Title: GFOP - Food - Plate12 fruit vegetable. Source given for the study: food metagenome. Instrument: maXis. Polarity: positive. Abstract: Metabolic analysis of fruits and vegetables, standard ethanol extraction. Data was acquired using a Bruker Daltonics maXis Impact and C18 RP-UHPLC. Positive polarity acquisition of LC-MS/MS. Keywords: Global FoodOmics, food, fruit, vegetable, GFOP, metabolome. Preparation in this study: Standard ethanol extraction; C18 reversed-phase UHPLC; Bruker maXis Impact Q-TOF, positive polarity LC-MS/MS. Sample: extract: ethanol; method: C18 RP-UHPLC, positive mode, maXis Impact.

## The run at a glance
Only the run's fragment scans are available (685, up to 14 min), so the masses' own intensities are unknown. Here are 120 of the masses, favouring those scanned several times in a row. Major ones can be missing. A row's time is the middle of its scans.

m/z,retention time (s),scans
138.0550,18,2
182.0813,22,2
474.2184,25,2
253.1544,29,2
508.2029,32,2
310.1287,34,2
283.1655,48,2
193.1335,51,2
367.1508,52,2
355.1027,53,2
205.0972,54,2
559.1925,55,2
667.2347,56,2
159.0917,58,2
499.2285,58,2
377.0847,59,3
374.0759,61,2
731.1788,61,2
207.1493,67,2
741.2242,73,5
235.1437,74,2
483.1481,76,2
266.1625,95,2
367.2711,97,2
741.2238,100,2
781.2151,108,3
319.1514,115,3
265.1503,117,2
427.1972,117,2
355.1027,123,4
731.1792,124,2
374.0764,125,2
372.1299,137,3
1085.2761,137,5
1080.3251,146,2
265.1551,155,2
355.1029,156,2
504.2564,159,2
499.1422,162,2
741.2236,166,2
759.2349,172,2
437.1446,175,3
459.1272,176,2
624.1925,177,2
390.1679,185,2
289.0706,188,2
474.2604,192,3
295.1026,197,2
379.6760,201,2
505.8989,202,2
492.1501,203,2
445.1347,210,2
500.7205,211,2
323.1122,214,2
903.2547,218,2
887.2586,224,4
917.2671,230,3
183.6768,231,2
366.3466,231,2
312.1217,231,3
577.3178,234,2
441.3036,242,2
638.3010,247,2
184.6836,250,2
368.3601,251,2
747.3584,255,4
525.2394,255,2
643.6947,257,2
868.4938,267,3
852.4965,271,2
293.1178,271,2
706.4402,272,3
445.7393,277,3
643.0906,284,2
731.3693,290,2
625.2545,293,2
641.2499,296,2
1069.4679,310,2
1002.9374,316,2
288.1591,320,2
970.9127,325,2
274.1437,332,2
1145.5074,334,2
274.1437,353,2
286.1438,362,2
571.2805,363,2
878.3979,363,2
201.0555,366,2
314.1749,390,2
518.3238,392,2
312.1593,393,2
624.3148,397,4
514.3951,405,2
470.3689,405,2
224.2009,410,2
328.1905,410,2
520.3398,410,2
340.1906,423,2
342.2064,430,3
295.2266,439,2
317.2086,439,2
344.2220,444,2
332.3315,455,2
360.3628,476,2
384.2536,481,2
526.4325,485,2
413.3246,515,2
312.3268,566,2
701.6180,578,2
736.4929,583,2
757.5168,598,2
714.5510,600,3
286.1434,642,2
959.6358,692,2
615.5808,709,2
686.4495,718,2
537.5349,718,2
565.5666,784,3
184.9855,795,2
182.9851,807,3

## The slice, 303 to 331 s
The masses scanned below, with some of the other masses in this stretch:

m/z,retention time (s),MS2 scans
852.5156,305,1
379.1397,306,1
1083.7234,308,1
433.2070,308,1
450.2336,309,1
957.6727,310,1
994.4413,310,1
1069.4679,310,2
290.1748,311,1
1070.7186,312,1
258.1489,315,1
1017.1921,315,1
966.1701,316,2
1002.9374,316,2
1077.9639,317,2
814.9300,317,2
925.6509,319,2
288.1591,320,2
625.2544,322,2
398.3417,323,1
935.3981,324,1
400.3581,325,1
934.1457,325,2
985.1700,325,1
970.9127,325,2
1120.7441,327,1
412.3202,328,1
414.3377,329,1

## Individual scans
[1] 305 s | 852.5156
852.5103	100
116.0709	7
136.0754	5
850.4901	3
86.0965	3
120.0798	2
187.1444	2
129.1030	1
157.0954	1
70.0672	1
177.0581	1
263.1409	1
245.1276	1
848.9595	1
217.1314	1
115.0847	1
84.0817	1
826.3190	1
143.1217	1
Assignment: Fragments with one fitting formula: 136.0754 C8H10NO+, 116.0709 C5H10NO2+, 86.0965 C5H12N+.

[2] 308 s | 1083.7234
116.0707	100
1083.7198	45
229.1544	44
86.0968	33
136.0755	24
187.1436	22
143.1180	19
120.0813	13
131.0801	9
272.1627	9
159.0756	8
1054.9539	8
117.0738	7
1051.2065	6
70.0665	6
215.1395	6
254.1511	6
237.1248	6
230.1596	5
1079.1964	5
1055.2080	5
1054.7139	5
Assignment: Fragments with one fitting formula: 143.1180 C7H15N2O+, 136.0755 C8H10NO+, 120.0813 C8H10N+, 116.0707 C5H10NO2+, 86.0968 C5H12N+.

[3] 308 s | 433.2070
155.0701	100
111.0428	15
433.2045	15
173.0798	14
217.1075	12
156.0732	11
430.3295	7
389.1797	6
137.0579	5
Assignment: Tentatively 1,4,7,14,17,20-hexaoxacyclohexacosane-8,13,21,26-tetrone, O=C1CCCCC(=O)OCCOCCOC(=O)CCCCC(=O)OCCOCCO1 (C20H32O10, [M+H]+). Confidence 0.65. Class: Carboxylic acids and derivatives.
Structure candidates for C20H32O10 [M+H]+, most likely first: 1,4,7,14,17,20-hexaoxacyclohexacosane-8,13,21,26-tetrone, O=C1CCCCC(=O)OCCOCCOC(=O)CCCCC(=O)OCCOCCO1 65%; other 35%
Annotated peaks: 433.2045 C20H33O10+ (precursor); 389.1797 C18H29O9+ (loss of C2H4O); 217.1075 C10H17O5+; 155.0701 C8H11O3+

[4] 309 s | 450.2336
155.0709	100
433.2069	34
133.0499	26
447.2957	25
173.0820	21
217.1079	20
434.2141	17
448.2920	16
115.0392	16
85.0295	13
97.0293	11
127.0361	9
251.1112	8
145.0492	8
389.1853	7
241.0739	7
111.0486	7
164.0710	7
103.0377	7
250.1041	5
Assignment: Appears at about the same time as scan 3, and the two masses fit one molecule, C20H32O10, as [M+H]+ there and [M+NH4]+ here. The ion is then C20H36NO10+.
Structure candidates for C20H32O10 [M+NH4]+, most likely first: 1,4,7,14,17,20-hexaoxacyclohexacosane-8,13,21,26-tetrone, O=C1CCCCC(=O)OCCOCCOC(=O)CCCCC(=O)OCCOCCO1 23%; other 77%
Annotated peaks: 434.2141 C20H34O10+•; 433.2069 C20H33O10+ (loss of NH3); 217.1079 C10H17O5+; 164.0710 C9H10NO2+; 155.0709 C8H11O3+; 145.0492 C6H9O4+; 133.0499 C5H9O4+; 115.0392 C5H7O3+; 97.0293 C5H5O2+

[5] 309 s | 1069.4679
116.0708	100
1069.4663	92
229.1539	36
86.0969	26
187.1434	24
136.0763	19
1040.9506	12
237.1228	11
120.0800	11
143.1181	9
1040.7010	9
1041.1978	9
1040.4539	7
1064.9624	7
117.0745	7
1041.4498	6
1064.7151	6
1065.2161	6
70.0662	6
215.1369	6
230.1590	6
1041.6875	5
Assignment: Fragments with one fitting formula: 143.1181 C7H15N2O+, 136.0763 C8H10NO+, 116.0708 C5H10NO2+, 86.0969 C5H12N+.

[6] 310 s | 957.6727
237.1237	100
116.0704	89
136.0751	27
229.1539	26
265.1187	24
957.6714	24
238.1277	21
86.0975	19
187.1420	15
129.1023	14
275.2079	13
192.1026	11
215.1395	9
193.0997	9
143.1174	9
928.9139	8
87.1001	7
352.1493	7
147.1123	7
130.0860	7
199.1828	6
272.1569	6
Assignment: Fragments with one fitting formula: 147.1123 C6H15N2O2+, 130.0860 C6H12NO2+, 129.1023 C6H13N2O+, 116.0704 C5H10NO2+.

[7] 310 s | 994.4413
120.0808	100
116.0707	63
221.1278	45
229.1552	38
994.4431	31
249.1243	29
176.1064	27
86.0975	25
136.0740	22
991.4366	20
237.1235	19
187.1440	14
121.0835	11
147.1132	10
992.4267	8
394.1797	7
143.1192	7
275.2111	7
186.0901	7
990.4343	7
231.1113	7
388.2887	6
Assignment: Fragments with one fitting formula: 147.1132 C6H15N2O2+, 120.0808 C8H10N+, 116.0707 C5H10NO2+.

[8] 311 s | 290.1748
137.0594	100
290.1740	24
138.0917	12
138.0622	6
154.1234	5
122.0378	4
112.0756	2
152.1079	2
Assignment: Composition C17H24NO3+; not identified further. Confidence 0.99. Class: Phenols.
Annotated peaks: 290.1740 C17H24NO3+ (precursor); 154.1234 C9H16NO+ (loss of C8H8O2); 138.0917 C8H12NO+ (loss of C9H12O2); 137.0594 C8H9O2+ (loss of C9H15NO)

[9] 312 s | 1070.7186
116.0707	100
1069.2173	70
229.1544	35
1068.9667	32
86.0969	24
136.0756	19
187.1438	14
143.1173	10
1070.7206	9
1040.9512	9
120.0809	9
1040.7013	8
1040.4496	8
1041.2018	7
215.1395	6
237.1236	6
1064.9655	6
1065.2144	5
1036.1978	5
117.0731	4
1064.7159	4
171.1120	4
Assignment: Fragments with one fitting formula: 136.0756 C8H10NO+, 120.0809 C8H10N+, 116.0707 C5H10NO2+, 86.0969 C5H12N+.

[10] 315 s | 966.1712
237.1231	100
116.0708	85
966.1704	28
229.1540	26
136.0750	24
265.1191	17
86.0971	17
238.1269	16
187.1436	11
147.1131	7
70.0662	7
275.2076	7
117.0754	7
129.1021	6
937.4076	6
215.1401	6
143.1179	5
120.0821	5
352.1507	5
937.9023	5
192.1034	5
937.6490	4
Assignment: Fragments with one fitting formula: 147.1131 C6H15N2O2+, 143.1179 C7H15N2O+, 129.1021 C6H13N2O+, 116.0708 C5H10NO2+, 86.0971 C5H12N+.

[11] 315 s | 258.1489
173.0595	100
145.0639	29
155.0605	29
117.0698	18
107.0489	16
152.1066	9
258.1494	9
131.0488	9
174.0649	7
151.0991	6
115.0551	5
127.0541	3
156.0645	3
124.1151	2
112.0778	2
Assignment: Composition C16H20NO2+; not identified further. Confidence 1.00.
Annotated peaks: 258.1494 C16H20NO2+ (precursor); 173.0595 C11H9O2+ (loss of C5H11N); 152.1066 C9H14NO+ (loss of C7H6O); 145.0639 C10H9O+ (loss of C6H11NO); 131.0488 C9H7O+ (loss of C7H13NO); 117.0698 C9H9+ (loss of C7H11NO2); 115.0551 C9H7+ (loss of C7H13NO2); 107.0489 C7H7O+ (loss of C9H13NO)

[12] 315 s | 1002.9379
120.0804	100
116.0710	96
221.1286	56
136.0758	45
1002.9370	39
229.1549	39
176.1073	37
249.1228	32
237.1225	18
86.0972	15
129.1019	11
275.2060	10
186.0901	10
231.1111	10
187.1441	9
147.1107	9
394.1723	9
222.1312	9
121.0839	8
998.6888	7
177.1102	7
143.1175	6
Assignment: Fragments with one fitting formula: 136.0758 C8H10NO+, 120.0804 C8H10N+, 116.0710 C5H10NO2+.

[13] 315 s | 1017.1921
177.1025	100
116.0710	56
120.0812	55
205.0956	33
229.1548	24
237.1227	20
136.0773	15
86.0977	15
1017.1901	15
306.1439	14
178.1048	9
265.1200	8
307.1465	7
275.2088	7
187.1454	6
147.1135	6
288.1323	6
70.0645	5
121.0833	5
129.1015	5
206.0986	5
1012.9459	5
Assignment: Fragments with one fitting formula: 120.0812 C8H10N+, 116.0710 C5H10NO2+.

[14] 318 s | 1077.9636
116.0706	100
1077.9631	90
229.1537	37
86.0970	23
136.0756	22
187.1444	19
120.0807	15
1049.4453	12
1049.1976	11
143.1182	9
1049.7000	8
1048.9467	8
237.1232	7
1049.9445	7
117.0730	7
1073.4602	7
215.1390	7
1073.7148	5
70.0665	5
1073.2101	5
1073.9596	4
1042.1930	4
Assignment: Fragments with one fitting formula: 143.1182 C7H15N2O+, 136.0756 C8H10NO+, 120.0807 C8H10N+, 116.0706 C5H10NO2+, 86.0970 C5H12N+.

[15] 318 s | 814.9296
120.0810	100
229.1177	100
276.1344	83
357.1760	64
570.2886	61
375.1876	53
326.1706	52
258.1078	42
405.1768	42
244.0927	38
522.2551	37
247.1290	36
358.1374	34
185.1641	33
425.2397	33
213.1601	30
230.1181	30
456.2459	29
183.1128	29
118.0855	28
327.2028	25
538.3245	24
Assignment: Fragments with one fitting formula: 120.0810 C8H10N+.

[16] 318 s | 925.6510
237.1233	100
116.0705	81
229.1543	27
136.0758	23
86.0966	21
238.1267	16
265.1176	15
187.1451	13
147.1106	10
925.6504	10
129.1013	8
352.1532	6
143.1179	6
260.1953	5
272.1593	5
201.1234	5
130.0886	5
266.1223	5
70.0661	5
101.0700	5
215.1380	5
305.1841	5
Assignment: Fragments with one fitting formula: 143.1179 C7H15N2O+, 136.0758 C8H10NO+, 116.0705 C5H10NO2+, 86.0966 C5H12N+.

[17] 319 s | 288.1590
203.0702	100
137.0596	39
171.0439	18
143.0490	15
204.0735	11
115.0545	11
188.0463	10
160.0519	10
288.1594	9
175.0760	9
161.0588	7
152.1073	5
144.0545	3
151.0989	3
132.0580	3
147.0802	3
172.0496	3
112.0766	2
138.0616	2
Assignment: Composition C17H22NO3+; not identified further. Confidence 1.00. Class: Phenols.
Annotated peaks: 288.1594 C17H22NO3+ (precursor); 203.0702 C12H11O3+ (loss of C5H11N); 175.0760 C11H11O2+ (loss of C6H11NO); 171.0439 C11H7O2+ (loss of C6H15NO); 161.0588 C10H9O2+ (loss of C7H13NO); 152.1073 C9H14NO+ (loss of C8H8O2); 143.0490 C10H7O+ (loss of C7H15NO2); 137.0596 C8H9O2+ (loss of C9H13NO); 115.0545 C9H7+ (loss of C8H15NO3)

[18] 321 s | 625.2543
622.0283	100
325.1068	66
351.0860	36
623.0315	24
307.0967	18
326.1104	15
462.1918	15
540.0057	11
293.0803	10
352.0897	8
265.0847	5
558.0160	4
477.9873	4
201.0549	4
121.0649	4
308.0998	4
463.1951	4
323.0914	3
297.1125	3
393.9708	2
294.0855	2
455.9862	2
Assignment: Composition C36H37N2O8+; not identified further.

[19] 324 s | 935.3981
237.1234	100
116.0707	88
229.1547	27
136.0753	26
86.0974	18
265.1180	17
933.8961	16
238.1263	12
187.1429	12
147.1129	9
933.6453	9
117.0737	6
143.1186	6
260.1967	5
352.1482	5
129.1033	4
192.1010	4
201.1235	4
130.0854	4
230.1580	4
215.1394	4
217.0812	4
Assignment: Fragments with one fitting formula: 147.1129 C6H15N2O2+, 143.1186 C7H15N2O+, 116.0707 C5H10NO2+.

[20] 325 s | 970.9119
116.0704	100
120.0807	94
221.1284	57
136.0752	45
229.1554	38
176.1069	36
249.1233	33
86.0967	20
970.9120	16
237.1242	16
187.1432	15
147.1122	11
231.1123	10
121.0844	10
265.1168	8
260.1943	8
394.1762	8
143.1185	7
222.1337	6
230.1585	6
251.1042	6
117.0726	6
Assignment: Fragments with one fitting formula: 147.1122 C6H15N2O2+, 143.1185 C7H15N2O+, 120.0807 C8H10N+, 116.0704 C5H10NO2+, 86.0967 C5H12N+.

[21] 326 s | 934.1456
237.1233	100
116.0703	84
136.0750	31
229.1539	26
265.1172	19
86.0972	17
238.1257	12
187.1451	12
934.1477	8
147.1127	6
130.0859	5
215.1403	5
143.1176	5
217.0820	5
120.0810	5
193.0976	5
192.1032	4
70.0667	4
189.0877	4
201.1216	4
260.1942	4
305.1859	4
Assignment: Fragments with one fitting formula: 147.1127 C6H15N2O2+, 116.0703 C5H10NO2+.

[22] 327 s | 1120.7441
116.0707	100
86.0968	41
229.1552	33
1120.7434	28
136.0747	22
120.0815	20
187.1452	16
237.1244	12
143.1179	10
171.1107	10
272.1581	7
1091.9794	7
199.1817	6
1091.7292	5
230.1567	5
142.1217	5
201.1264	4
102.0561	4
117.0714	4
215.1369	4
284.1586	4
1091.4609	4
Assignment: Fragments with one fitting formula: 143.1179 C7H15N2O+, 120.0815 C8H10N+, 116.0707 C5H10NO2+, 86.0968 C5H12N+.

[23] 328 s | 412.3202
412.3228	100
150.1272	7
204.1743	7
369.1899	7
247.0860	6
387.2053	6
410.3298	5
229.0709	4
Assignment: Tentative composition C27H42NO2+.

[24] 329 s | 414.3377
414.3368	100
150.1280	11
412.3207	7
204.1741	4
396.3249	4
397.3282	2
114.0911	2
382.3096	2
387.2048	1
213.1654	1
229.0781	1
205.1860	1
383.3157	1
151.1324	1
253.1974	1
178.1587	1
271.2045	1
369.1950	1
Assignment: Composition C27H44NO2+; not identified further. Confidence 0.92. Class: Steroids and steroid derivatives.
Annotated peaks: 414.3368 C27H44NO2+ (precursor); 396.3249 C27H42NO+ (loss of H2O); 382.3096 C26H40NO+ (loss of CH4O); 204.1741 C14H22N+; 178.1587 C12H20N+; 150.1280 C10H16N+; 114.0911 C6H12NO+

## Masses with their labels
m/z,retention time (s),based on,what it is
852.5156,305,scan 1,no label
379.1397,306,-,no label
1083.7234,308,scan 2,no label
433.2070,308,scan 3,"tentatively 1,4,7,14,17,20-hexaoxacyclohexacosane-8,13,21,26-tetrone, C20H32O10 [M+H]+, usually a lab contaminant"
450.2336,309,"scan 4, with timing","probably [M+NH4]+ of the molecule that gives 433.2070 (C20H32O10), usually a lab contaminant"
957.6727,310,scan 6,no label
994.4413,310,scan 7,no label
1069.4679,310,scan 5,no label
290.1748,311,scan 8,C17H24NO3+
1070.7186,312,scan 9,no label
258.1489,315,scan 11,C16H20NO2+
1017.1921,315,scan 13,no label
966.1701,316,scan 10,no label
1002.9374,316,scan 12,no label
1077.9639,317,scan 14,no label
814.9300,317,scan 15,no label
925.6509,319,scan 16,no label
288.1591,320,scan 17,C17H22NO3+
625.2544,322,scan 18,probably C36H37N2O8+
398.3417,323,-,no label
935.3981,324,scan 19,no label
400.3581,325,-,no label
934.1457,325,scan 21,no label
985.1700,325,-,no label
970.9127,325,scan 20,no label
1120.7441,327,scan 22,no label
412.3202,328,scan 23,tentatively C27H42NO2+
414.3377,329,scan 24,C27H44NO2+

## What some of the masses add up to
- At 308 s, 2 masses probably come from one molecule, tentatively 1,4,7,14,17,20-hexaoxacyclohexacosane-8,13,21,26-tetrone (C20H32O10), usually a lab contaminant: 433.2070 [M+H]+ and 450.2336 [M+NH4]+.